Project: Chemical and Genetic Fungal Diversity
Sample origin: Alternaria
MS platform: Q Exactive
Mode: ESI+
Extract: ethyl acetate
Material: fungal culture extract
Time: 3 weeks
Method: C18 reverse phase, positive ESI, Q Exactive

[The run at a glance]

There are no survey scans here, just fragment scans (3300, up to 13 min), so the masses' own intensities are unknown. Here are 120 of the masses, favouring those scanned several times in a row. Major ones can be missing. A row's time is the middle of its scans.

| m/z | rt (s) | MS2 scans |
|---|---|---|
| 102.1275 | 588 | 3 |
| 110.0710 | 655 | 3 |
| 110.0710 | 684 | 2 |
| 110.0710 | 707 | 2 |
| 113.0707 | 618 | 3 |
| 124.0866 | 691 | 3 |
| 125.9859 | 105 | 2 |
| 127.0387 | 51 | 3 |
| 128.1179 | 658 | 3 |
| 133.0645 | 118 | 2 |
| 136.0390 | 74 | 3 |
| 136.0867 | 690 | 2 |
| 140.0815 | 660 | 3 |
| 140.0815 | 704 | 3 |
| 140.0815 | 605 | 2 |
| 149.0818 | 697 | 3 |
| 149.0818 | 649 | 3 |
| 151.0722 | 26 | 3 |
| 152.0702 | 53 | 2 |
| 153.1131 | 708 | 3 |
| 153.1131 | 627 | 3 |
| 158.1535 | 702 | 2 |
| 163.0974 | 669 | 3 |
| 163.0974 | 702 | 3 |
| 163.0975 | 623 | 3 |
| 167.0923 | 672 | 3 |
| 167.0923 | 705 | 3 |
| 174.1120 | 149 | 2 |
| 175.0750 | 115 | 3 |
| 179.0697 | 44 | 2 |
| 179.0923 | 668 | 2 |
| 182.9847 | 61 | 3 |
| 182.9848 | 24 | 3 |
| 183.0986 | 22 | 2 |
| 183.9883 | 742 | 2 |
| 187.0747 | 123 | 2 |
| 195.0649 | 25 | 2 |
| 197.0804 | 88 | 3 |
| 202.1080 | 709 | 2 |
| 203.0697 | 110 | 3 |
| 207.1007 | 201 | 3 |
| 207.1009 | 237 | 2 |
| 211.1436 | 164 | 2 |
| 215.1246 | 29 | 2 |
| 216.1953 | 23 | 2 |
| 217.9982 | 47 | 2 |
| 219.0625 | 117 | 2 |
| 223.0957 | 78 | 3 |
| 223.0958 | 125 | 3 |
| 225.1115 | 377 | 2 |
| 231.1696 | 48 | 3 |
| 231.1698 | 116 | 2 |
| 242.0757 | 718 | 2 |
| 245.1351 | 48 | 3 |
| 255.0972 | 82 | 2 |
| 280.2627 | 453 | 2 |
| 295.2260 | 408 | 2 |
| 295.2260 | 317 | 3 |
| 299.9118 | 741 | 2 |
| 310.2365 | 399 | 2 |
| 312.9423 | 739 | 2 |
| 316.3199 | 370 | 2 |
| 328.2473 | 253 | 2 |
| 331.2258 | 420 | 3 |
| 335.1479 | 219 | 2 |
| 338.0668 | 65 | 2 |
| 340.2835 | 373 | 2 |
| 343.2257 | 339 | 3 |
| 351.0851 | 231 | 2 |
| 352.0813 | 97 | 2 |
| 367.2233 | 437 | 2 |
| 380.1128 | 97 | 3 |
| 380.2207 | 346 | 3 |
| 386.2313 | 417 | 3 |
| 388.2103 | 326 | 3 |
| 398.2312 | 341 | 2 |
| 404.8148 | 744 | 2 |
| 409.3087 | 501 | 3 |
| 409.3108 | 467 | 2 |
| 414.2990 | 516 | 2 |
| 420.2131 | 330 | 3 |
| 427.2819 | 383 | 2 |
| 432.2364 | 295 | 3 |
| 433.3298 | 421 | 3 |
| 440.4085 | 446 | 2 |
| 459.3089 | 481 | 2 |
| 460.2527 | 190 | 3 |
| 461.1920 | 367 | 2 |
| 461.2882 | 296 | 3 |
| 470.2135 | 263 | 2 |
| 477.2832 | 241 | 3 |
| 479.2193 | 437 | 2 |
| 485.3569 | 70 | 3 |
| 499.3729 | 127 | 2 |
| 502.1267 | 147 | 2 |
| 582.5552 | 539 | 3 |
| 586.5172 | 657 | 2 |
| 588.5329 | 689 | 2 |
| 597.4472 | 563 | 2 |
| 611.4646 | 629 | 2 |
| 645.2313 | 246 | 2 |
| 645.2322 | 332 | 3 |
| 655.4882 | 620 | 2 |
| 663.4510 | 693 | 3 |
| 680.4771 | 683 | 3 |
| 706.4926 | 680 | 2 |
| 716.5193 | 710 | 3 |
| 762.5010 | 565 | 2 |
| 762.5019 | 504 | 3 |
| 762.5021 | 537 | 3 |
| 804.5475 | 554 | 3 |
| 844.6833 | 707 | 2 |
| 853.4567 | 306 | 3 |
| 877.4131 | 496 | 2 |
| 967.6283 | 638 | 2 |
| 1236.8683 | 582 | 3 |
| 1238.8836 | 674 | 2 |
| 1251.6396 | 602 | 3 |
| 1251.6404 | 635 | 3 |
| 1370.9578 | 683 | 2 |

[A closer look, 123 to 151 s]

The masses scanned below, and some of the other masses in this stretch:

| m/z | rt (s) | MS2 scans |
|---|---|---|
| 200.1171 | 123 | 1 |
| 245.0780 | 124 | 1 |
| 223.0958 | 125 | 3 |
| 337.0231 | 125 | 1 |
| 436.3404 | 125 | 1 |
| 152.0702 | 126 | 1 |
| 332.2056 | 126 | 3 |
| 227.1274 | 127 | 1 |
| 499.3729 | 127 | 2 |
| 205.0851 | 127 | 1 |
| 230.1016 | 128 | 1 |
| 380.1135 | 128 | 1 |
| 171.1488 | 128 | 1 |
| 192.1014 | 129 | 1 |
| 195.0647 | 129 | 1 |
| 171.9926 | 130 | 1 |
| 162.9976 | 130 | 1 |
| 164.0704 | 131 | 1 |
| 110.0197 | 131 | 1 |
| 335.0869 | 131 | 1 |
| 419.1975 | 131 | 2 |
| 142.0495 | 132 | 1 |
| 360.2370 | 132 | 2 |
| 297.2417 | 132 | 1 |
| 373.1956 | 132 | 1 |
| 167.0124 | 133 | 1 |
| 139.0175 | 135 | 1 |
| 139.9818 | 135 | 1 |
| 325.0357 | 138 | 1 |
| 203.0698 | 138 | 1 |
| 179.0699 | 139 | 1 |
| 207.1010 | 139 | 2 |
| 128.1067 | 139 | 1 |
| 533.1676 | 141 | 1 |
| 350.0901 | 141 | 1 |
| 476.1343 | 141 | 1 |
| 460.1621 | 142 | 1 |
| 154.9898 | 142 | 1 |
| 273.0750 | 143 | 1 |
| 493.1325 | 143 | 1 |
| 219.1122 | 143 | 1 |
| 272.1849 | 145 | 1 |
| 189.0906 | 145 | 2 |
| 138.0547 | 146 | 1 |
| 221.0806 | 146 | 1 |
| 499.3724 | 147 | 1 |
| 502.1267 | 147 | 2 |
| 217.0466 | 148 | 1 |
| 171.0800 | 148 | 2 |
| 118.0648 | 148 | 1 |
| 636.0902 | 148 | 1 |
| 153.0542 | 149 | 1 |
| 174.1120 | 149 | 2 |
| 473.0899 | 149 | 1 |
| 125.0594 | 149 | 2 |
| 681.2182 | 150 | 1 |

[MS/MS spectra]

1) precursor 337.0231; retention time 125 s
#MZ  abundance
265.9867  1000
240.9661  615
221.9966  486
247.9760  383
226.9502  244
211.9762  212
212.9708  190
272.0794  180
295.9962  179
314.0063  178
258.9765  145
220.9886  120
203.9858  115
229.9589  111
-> Likely iron adduct ion: FeC13H15NO6+. This scan alone may not settle the call.

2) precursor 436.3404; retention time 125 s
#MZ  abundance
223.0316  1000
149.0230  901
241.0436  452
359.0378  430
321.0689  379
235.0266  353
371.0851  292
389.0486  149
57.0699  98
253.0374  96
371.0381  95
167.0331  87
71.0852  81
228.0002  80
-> Best ion formula, uncertain: C26H46NO4+. Much of the strong signal is not assigned to this ion.

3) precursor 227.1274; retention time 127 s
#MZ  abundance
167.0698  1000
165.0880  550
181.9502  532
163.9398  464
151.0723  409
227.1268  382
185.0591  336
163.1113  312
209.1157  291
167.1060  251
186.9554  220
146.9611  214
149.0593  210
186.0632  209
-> Neutral losses: C2H4O2 to 167.1060, CH2O2 + H2O to 163.1113. Small ions: 163.1113 C11H15O+. Formula: undetermined. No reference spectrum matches.

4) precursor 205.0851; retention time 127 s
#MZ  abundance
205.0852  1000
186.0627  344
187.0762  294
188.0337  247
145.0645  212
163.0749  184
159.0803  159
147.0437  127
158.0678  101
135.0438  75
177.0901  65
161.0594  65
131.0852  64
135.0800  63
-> Ion formula C12H13O3+; adduct and structure open. This scan alone may not settle the call.
Annotated peaks:
  205.0852 precursor
  177.0901 C11H13O2+ (loss of CO)
  163.0749 C10H11O2+ (loss of C2H2O)
  161.0594 C10H9O2+ (loss of C2H4O)
  159.0803 C11H11O+ (loss of CH2O2)
  147.0437 C9H7O2+ (loss of C3H6O)
  145.0645 C10H9O+ (loss of C2H4O2)
  135.0800 C9H11O+ (loss of C3H2O2)
  135.0438 C8H7O2+ (loss of C4H6O)
  131.0852 C10H11+ (loss of C2H2O3)

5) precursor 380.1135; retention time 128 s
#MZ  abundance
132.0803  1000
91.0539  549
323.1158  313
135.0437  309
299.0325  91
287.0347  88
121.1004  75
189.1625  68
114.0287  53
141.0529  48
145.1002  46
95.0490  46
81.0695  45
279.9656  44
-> Small ions: 132.0803 C9H10N+, 91.0539 C7H7+. Commonly read as 91.0539 (benzyl or tropylium), though other structures fit. Formula: undetermined. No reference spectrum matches.

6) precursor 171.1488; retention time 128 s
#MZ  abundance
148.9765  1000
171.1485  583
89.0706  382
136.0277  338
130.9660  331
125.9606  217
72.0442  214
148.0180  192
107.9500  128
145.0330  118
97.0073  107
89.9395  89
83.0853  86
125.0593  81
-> Best ion formula, uncertain: C9H19N2O+. Much of the strong signal is not assigned to this ion.

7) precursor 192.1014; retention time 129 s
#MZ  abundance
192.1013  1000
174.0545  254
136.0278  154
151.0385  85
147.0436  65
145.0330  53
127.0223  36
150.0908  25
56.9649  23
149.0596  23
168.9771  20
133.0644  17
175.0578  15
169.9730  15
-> Ion formula C11H14NO2+; adduct and structure open. This scan alone may not settle the call.

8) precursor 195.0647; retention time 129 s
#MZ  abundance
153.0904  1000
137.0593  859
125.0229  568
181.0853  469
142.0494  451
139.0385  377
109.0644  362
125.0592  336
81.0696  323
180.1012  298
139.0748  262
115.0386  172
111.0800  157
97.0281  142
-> Likely formula C10H10O4 ([M+H]+, ion C10H11O4+).
Annotated peaks:
  139.0748 C8H11O2+ (loss of C2O2)
  139.0385 C7H7O3+ (loss of C3H4O)
  137.0593 C8H9O2+ (loss of C2H2O2)
  125.0592 C7H9O2+ (loss of C3H2O2)
  125.0229 C6H5O3+ (loss of C4H6O)
  115.0386 C5H7O3+ (loss of C5H4O)
  111.0800 C7H11O+ (loss of C3O3)
  109.0644 C7H9O+ (loss of C3H2O3)
  97.0281 C5H5O2+ (loss of C5H6O2)
  81.0696 C6H9+

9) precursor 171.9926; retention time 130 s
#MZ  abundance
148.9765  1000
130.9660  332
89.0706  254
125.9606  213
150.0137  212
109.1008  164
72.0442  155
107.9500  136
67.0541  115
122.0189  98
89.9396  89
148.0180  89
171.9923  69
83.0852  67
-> Reads as inorganic or metal-containing ion.

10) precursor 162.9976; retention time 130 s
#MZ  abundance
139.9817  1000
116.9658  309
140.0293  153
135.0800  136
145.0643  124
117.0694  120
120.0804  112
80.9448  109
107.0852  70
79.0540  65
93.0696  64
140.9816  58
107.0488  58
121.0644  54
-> Reads as inorganic or metal-containing ion. This scan alone may not settle the call.

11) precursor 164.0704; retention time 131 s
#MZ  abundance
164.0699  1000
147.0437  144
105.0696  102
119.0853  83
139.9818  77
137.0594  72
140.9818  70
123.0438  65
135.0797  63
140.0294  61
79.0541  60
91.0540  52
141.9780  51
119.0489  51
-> Best ion formula, uncertain: C9H10NO2+.
Annotated peaks:
  164.0699 precursor
  147.0437 C9H7O2+ (loss of NH3)
  137.0594 C8H9O2+ (loss of HCN)
  123.0438 C7H7O2+ (loss of C2H3N)
  119.0489 C8H7O+ (loss of CH3NO)
  105.0696 C8H9+ (loss of CHNO2)
  91.0540 C7H7+ (loss of C2H3NO2)
  79.0541 C6H7+ (loss of C3H3NO2)

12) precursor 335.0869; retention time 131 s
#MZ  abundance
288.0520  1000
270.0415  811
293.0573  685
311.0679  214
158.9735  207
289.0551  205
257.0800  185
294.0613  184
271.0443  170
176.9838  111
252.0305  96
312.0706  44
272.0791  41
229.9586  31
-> Likely calcium adduct ion: CaC11H21NO8+.

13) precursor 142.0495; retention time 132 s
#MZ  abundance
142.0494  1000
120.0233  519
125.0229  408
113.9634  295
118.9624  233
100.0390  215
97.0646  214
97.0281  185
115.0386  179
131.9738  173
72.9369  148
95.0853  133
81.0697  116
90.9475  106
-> Ion formula C6H8NO3+; adduct and structure open. This scan alone may not settle the call.

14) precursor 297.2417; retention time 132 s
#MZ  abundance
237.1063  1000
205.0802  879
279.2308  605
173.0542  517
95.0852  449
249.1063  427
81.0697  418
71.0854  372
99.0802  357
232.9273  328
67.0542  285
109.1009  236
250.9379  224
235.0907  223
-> Ion formula C18H33O3+; adduct and structure open.
Annotated peaks:
  279.2308 C18H31O2+ (loss of H2O)
  109.1009 C8H13+
  99.0802 C6H11O+
  95.0852 C7H11+
  81.0697 C6H9+
  71.0854 C5H11+
  67.0542 C5H7+

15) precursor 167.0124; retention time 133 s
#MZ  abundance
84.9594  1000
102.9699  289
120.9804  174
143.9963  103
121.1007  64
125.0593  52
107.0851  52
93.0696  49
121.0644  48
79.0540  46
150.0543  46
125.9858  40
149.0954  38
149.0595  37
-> Reads as inorganic or metal-containing ion.

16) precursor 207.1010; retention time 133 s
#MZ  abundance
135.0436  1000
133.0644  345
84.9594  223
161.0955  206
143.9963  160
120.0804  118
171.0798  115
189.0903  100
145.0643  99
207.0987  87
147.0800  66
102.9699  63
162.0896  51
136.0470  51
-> Neutral losses: H2O to 189.0903, 2 H2O to 171.0798, CH2O2 to 161.0955. Candidate ion formulas, none certain: C12H15O3+, score 0.92. If C12H15O3+: fragment formulas: 189.0903 C12H13O2+, 171.0798 C12H11O+, 161.0955 C11H13O+, 147.0800 C10H11O+, 145.0643 C10H9O+, 135.0436 C8H7O2+, 133.0644 C9H9O+. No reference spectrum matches.

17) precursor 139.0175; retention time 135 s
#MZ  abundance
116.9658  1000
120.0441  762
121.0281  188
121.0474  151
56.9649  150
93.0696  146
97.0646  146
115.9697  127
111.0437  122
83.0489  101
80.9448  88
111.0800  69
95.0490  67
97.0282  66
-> Formula: undetermined. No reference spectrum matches.

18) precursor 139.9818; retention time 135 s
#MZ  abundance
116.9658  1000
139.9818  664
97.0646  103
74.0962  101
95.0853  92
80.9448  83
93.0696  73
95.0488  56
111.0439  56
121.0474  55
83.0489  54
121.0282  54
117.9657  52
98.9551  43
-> Formula: undetermined. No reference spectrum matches.

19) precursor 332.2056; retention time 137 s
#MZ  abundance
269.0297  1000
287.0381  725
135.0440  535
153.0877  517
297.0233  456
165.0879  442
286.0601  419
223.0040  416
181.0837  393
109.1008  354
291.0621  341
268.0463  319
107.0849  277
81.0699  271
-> Best ion formula, uncertain: C16H30NO6+. This scan alone may not settle the call. Much of the strong signal is not assigned to this ion.

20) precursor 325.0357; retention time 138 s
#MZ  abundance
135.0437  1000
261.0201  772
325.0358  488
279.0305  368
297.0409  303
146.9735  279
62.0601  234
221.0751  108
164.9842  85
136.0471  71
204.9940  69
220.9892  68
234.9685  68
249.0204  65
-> Reads as metal adduct ion.

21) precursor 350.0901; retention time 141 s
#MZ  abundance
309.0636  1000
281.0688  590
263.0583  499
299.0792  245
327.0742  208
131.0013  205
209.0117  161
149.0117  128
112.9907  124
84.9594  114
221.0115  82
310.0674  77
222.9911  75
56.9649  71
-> Reads as metal adduct ion.

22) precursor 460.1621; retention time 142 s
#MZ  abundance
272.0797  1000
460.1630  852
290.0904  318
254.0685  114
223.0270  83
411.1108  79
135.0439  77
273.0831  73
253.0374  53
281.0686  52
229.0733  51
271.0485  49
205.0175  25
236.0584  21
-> Candidate ion formulas, none certain: C20H30NO9S+, score 0.42. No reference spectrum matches.

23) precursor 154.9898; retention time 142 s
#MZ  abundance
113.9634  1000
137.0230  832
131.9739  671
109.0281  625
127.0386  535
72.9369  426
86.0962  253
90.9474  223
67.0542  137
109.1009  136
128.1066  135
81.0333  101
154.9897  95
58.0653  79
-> Likely iron adduct ion: FeC4H7N2O+.

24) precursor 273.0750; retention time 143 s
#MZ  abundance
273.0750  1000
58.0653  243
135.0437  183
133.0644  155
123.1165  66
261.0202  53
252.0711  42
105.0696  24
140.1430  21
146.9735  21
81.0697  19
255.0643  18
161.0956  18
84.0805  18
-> Likely formula C15H12O5 ([M+H]+, ion C15H13O5+).

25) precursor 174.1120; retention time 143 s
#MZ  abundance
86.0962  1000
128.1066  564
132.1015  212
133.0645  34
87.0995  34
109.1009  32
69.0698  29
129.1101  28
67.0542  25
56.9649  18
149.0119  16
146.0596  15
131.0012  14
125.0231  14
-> [M+H]+ of C8H15NO3; a weak lead is N-acetyl-l-leucine, CC(=O)NC(CC(C)C)C(=O)O or something close to it. Class: Carboxylic acids and derivatives.
Annotated peaks:
  132.1015 C6H14NO2+ (loss of C2H2O)
  128.1066 C7H14NO+ (loss of CH2O2)
  86.0962 C5H12N+ (loss of C3H4O3)

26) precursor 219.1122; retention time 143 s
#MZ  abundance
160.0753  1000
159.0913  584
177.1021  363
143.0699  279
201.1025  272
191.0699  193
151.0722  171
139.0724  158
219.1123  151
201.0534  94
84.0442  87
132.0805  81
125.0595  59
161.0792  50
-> Likely formula C12H14N2O2 ([M+H]+, ion C12H15N2O2+). Class: Indoles and derivatives.
Annotated peaks:
  219.1123 precursor
  201.1025 C12H13N2O+ (loss of H2O)
  177.1021 C10H13N2O+ (loss of C2H2O)
  160.0753 C10H10NO+ (loss of C2H5NO)
  159.0913 C10H11N2+ (loss of C2H4O2)
  132.0805 C9H10N+ (loss of C3H5NO2)
  125.0595 C7H9O2+ (loss of C5H6N2)
  84.0442 C4H6NO+

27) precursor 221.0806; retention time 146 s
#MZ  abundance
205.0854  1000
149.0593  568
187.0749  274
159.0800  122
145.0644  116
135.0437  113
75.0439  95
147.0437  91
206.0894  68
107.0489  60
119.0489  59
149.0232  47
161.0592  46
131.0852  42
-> Ion formula C12H13O4+; adduct and structure open.

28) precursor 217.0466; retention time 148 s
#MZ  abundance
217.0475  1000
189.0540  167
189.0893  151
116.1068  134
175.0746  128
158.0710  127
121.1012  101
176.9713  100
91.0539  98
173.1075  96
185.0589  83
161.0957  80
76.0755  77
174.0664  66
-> Small ions: 91.0539 C7H7+. Commonly read as 91.0539 (benzyl or tropylium), though other structures fit. Formula: undetermined. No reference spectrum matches.

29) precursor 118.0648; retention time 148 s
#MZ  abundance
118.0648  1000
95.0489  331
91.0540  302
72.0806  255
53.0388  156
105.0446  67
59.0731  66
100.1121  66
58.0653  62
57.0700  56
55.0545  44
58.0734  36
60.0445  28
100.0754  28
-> Best ion formula, uncertain: C8H8N+.

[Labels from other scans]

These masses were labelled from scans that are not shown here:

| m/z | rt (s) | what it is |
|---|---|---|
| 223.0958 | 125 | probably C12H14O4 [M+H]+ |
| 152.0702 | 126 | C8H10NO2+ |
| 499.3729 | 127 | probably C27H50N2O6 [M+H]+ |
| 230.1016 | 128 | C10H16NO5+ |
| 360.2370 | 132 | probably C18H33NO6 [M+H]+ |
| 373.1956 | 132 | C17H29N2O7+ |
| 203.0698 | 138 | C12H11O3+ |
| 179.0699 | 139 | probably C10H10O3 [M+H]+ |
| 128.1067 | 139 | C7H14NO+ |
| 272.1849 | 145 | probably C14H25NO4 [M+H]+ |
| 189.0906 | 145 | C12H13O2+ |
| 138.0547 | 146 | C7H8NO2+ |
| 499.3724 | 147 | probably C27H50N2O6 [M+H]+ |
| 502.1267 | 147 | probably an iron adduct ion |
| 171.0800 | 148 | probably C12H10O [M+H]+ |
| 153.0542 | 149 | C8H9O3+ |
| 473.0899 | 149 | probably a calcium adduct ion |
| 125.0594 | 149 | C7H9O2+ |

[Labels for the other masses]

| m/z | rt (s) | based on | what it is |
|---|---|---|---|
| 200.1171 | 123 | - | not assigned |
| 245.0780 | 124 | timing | probably [M+Na]+ of the molecule that gives 223.0958 (C12H14O4) |
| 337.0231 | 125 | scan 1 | probably an iron adduct ion |
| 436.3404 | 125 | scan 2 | tentatively C26H46NO4+ (the spectrum may be mixed) |
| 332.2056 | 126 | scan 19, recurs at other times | tentatively C16H30NO6+ (the spectrum may be mixed) (perhaps background, or a peak's tail) |
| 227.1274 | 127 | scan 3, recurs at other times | not assigned (perhaps background, or a peak's tail) |
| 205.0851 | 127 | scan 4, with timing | probably [M+H-H2O]+ of the molecule that gives 223.0958 (C12H14O4) |
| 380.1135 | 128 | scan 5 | not assigned |
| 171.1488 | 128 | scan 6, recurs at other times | tentatively C9H19N2O+ (the spectrum may be mixed) (perhaps background, or a peak's tail) |
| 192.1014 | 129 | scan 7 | probably C11H14NO2+ |
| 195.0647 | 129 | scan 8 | probably C10H10O4 [M+H]+ |
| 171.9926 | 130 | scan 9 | probably an inorganic or metal-containing ion |
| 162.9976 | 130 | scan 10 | probably an inorganic or metal-containing ion |
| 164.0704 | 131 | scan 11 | tentatively C9H10NO2+ |
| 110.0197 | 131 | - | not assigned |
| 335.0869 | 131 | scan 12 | probably a calcium adduct ion |
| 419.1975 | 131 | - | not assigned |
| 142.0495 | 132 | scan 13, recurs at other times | probably C6H8NO3+ (perhaps background, or a peak's tail) |
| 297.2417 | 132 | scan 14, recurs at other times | C18H33O3+ (perhaps background, or a peak's tail) |
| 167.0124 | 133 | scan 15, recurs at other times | probably an inorganic or metal-containing ion (perhaps background, or a peak's tail) |
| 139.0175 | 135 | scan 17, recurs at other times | not assigned (perhaps background, or a peak's tail) |
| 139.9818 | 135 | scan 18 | not assigned |
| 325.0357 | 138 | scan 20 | probably a metal adduct ion |
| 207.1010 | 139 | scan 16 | not assigned |
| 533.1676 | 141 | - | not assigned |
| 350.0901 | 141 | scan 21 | probably a metal adduct ion |
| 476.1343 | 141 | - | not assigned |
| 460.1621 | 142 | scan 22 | not assigned |
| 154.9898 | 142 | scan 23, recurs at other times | probably an iron adduct ion (perhaps background, or a peak's tail) |
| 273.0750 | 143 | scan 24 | probably C15H12O5 [M+H]+ |
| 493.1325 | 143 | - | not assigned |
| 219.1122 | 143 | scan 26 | probably C12H14N2O2 [M+H]+ |
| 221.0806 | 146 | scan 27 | probably C12H13O4+ |
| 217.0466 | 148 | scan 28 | not assigned |
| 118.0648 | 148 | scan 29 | tentatively C8H8N+ |
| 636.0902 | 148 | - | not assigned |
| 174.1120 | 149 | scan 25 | tentatively N-acetyl-l-leucine or an isomer, C8H15NO3 [M+H]+ |
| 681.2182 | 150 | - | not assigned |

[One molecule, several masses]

- At 125 s, 3 masses probably come from one molecule, C12H14O4: 223.0958 [M+H]+, 245.0780 [M+Na]+ and 205.0851 [M+H-H2O]+.